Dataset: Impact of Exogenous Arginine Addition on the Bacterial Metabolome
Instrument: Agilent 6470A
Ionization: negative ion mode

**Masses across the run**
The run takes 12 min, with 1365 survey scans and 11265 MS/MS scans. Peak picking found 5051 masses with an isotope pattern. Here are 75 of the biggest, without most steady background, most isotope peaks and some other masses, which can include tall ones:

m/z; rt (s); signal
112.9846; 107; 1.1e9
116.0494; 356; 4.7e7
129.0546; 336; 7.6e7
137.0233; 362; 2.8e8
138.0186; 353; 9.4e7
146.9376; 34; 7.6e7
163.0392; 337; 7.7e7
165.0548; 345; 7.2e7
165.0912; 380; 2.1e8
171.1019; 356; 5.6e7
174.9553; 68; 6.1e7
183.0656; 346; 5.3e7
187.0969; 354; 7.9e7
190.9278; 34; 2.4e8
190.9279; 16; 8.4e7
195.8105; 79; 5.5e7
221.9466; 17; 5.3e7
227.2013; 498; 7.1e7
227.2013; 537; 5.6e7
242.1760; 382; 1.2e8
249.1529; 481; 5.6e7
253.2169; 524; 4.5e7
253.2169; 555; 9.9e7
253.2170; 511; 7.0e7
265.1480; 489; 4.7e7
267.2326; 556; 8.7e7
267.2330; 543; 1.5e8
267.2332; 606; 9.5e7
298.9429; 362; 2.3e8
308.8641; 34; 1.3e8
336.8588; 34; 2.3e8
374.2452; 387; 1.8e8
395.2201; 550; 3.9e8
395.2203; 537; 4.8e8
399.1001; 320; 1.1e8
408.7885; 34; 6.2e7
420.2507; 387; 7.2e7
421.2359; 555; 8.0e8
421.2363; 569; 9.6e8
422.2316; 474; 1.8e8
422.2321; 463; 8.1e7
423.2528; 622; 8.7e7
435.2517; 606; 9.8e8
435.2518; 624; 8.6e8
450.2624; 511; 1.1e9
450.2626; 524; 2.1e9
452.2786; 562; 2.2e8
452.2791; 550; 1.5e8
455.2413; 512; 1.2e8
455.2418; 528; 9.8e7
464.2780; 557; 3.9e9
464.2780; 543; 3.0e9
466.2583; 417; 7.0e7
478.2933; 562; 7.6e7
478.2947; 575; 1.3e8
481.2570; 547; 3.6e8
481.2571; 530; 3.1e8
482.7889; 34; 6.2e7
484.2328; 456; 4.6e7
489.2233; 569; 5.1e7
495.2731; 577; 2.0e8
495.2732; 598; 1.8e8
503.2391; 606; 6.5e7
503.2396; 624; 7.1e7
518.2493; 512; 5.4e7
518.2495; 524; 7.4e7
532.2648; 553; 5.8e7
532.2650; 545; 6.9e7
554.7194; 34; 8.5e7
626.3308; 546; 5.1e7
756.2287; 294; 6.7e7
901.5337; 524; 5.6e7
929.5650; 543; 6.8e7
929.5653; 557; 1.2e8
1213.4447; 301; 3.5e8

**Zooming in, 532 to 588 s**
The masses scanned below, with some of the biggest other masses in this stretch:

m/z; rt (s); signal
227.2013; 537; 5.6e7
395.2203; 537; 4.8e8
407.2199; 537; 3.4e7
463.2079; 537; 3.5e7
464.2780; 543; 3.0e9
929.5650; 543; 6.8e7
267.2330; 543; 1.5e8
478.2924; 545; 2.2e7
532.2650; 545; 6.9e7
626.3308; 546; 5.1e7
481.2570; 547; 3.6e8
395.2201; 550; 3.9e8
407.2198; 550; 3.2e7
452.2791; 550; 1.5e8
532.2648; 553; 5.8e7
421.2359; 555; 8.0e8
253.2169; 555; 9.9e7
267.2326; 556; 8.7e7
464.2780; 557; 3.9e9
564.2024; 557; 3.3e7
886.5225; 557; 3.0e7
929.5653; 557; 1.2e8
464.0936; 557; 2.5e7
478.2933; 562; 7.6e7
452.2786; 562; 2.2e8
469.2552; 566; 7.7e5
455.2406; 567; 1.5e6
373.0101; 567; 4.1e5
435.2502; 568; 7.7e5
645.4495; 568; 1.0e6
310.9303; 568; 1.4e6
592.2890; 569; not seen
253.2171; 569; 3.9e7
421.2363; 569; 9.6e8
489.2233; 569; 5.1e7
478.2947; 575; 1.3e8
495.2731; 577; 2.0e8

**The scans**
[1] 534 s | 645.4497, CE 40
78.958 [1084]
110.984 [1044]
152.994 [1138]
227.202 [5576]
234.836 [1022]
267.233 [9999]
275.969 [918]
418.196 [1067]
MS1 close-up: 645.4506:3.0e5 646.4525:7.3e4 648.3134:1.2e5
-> Fragment formulas: 267.233 C17H31O2-, 227.202 C14H27O2-, 152.994 C3H6O5P-. Likely formula C35H67O8P ([M-H]-, ion C35H66O8P-).
Candidates for C35H67O8P [M-H]-, with the chance of each:
- CCCCCCCC=CCCCCCCCC(=O)OC(COC(=O)CCCCCCCCCCCCC)COP(=O)(O)OC, p=0.26
- other, p=0.74

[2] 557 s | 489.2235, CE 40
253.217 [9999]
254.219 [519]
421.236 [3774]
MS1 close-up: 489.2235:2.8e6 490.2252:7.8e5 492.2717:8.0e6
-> Likely formula C20H39O7P ([M-H+HCOONa]-, ion C21H39NaO9P-). This ion alone may not settle the call.

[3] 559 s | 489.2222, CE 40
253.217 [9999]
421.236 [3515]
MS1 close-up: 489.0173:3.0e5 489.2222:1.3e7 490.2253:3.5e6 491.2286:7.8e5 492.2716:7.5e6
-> Likely formula C20H39O7P ([M-H+HCOONa]-, ion C21H39NaO9P-). This ion alone may not settle the call.

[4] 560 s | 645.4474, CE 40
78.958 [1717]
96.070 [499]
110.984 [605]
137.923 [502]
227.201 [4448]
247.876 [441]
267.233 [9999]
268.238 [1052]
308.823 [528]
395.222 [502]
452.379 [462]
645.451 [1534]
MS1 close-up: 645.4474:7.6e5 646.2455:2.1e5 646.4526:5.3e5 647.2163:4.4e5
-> Likely formula C35H67O8P ([M-H]-, ion C35H66O8P-). Likely class: Glycerophospholipids.
Candidates for C35H67O8P [M-H]-, with the chance of each:
- CCCCCCCC=CCCCCCCCC(=O)OC(COC(=O)CCCCCCCCCCCCC)COP(=O)(O)OC, p=0.26
- other, p=0.74

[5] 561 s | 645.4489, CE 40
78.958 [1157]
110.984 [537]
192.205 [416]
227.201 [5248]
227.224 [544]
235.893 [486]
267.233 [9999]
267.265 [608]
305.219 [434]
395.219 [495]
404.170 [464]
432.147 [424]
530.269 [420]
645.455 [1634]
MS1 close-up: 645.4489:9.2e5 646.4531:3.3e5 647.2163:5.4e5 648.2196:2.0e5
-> Likely formula C35H67O8P ([M-H]-, ion C35H66O8P-). Likely class: Glycerophospholipids.
Candidates for C35H67O8P [M-H]-, with the chance of each:
- CCCCCCCC=CCCCCCCCC(=O)OC(COC(=O)CCCCCCCCCCCCC)COP(=O)(O)OC, p=0.26
- other, p=0.74

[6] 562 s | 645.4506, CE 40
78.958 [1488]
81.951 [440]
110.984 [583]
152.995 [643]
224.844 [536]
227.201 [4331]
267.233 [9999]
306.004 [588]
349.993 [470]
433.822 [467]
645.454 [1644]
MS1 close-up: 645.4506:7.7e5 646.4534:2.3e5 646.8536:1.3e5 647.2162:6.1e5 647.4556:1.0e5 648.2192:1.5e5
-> Likely formula C35H67O8P ([M-H]-, ion C35H66O8P-).
Candidates for C35H67O8P [M-H]-, with the chance of each:
- CCCCCCCC=CCCCCCCCC(=O)OC(COC(=O)CCCCCCCCCCCCC)COP(=O)(O)OC, p=0.26
- other, p=0.74

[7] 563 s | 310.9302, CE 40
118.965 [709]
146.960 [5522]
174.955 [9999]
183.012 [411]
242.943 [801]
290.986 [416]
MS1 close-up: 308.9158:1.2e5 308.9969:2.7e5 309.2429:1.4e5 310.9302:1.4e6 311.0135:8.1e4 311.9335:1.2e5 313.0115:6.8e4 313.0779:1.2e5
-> Likely inorganic or metal-containing ion.

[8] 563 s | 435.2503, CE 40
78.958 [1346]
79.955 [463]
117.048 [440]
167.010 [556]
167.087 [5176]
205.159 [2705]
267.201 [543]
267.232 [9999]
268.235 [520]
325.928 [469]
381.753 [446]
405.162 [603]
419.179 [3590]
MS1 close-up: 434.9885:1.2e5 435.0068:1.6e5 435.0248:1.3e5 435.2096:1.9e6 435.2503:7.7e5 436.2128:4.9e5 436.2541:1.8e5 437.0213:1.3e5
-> Assigned ions: 267.232 C17H31O2-, 205.159 C14H21O-, 167.087 C13H11-. Likely formula C21H41O7P ([M-H]-, ion C21H40O7P-). The spectrum may be mixed.
Candidates for C21H41O7P [M-H]-, with the chance of each:
- CCCCCCCC=CCCCCCCCC(=O)OCC(O)COP(=O)(O)OC (in silico), p=0.14
- other, p=0.86

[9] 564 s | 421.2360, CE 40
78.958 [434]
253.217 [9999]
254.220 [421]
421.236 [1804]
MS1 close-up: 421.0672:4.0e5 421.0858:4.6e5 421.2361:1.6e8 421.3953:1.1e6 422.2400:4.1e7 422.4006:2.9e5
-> Appears at about the same time as scan 2, and the two masses fit one molecule, C20H39O7P, as [M-H+HCOONa]- there and [M-H]- here. So this ion is probably C20H38O7P-.
Candidates for C20H39O7P [M-H]-, with the chance of each:
- CCCCCCC=CCCCCCCCC(=O)OCC(O)COP(=O)(O)OC (in silico), p=0.17
- CCCCCCC=CCCCCCCCC(=O)OC(CO)COP(=O)(O)OC (in silico), p=0.04
- other, p=0.79

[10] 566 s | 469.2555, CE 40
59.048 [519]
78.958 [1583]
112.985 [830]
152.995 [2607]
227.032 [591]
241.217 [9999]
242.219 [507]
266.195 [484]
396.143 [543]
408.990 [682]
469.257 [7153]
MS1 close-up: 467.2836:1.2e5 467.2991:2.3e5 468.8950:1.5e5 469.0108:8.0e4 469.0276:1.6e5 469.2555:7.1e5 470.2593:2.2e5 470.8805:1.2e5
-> Assigned ions: 241.217 C15H29O2-, 152.995 C3H6O5P-, 78.958 O3P-. Level 3: LPG 15:0 | C21H43O9P | [M-H]-.

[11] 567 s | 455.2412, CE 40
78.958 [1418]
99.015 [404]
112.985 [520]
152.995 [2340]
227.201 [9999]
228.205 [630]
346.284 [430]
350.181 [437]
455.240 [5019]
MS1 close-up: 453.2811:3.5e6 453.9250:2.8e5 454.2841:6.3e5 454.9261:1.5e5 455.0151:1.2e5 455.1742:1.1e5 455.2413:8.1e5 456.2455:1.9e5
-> Composition C20H40O9P-; not identified further. Likely class: Glycerophospholipids.

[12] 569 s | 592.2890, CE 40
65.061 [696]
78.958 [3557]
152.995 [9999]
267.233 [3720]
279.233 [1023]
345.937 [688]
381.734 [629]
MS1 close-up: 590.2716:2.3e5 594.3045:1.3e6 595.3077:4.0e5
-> Assigned product ions: 279.233 C18H31O2-, 267.233 C17H31O2-, 152.995 C3H6O5P-, 78.958 O3P-. Likely formula C27H48NO11P ([M-H]-, ion C27H47NO11P-). Likely class: Glycerophospholipids.

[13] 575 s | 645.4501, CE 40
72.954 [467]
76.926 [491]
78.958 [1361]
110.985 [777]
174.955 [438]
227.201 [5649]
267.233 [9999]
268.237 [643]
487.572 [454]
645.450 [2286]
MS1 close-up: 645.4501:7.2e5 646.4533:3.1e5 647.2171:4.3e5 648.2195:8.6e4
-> Assigned product ions: 267.233 C17H31O2-, 227.201 C14H27O2-, 110.985 CH4O4P-, 78.958 O3P-. Likely formula C35H67O8P ([M-H]-, ion C35H66O8P-). Likely class: Glycerophospholipids.
Candidates for C35H67O8P [M-H]-, with the chance of each:
- CCCCCCCC=CCCCCCCCC(=O)OC(COC(=O)CCCCCCCCCCCCC)COP(=O)(O)OC, p=0.26
- other, p=0.74

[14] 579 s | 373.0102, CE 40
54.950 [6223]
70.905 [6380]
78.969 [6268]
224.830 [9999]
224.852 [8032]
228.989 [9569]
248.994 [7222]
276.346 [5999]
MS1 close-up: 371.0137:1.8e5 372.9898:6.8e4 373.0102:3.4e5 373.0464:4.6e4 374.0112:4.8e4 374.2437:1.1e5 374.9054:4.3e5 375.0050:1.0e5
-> Likely inorganic or metal-containing ion.

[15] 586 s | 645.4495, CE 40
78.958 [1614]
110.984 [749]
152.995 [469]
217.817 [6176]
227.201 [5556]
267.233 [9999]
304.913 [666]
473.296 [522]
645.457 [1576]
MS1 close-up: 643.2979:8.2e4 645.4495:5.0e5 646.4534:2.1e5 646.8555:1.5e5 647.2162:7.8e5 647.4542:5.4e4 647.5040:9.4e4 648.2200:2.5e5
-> Assigned product ions: 267.233 C17H31O2-, 227.201 C14H27O2-. Likely formula C35H67O8P ([M-H]-, ion C35H66O8P-).
Candidates for C35H67O8P [M-H]-, with the chance of each:
- CCCCCCCC=CCCCCCCCC(=O)OC(COC(=O)CCCCCCCCCCCCC)COP(=O)(O)OC, p=0.26
- other, p=0.74

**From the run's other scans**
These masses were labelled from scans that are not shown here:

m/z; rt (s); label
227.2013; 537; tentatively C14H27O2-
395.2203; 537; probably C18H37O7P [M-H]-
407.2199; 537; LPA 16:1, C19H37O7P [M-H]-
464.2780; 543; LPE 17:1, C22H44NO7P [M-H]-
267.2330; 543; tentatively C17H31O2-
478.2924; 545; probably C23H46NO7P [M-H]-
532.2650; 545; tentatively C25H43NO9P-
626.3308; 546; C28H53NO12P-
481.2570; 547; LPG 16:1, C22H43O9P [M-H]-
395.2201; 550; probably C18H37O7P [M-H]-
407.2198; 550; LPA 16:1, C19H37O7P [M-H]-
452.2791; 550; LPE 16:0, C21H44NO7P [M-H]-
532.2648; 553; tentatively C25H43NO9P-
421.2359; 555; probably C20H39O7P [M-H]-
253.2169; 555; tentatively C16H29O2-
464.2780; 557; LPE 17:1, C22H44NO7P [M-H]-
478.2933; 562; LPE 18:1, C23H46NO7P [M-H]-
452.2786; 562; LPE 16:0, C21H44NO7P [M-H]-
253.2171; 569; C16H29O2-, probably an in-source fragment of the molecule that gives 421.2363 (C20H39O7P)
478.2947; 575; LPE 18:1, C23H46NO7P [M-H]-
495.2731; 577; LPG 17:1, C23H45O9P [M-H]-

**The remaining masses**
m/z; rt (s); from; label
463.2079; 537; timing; probably [M-H+HCOONa]- of the molecule that gives 395.2203 (C18H37O7P)
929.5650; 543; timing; probably [2M-H]- of the molecule that gives 464.2780 (LPE 17:1)
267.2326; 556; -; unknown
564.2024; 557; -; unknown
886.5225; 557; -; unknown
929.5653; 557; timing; probably [2M-H]- of the molecule that gives 464.2780 (LPE 17:1)
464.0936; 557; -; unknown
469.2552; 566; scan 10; LPG 15:0, C21H43O9P [M-H]-
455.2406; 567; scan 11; C20H40O9P-
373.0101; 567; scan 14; probably an inorganic or metal-containing ion
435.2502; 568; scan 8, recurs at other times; probably C21H41O7P [M-H]- (the spectrum may be mixed) (perhaps background, or a peak's tail)
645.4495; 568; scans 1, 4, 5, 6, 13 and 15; probably C35H67O8P [M-H]-
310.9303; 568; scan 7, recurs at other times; probably an inorganic or metal-containing ion (perhaps background, or a peak's tail)
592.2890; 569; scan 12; probably C27H48NO11P [M-H]- (not in the survey scan, so doubtful)
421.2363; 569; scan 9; probably C20H39O7P [M-H]-
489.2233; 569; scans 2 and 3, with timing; probably [M-H+HCOONa]- of the molecule that gives 421.2363 (C20H39O7P)

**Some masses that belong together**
- At 537 s, 2 masses probably come from one molecule, C18H37O7P: 395.2203 [M-H]- and 463.2079 [M-H+HCOONa]-.
- At 543 s, 2 masses probably come from one molecule, LPE 17:1 (C22H44NO7P): 464.2780 [M-H]- and 929.5650 [2M-H]-.
- At 557 s, 2 masses probably come from one molecule, LPE 17:1 (C22H44NO7P): 464.2780 [M-H]- and 929.5653 [2M-H]-.
- At 569 s, 3 masses probably come from one molecule, C20H39O7P: 421.2363 [M-H]-, 489.2233 [M-H+HCOONa]- and 253.2171 fragment.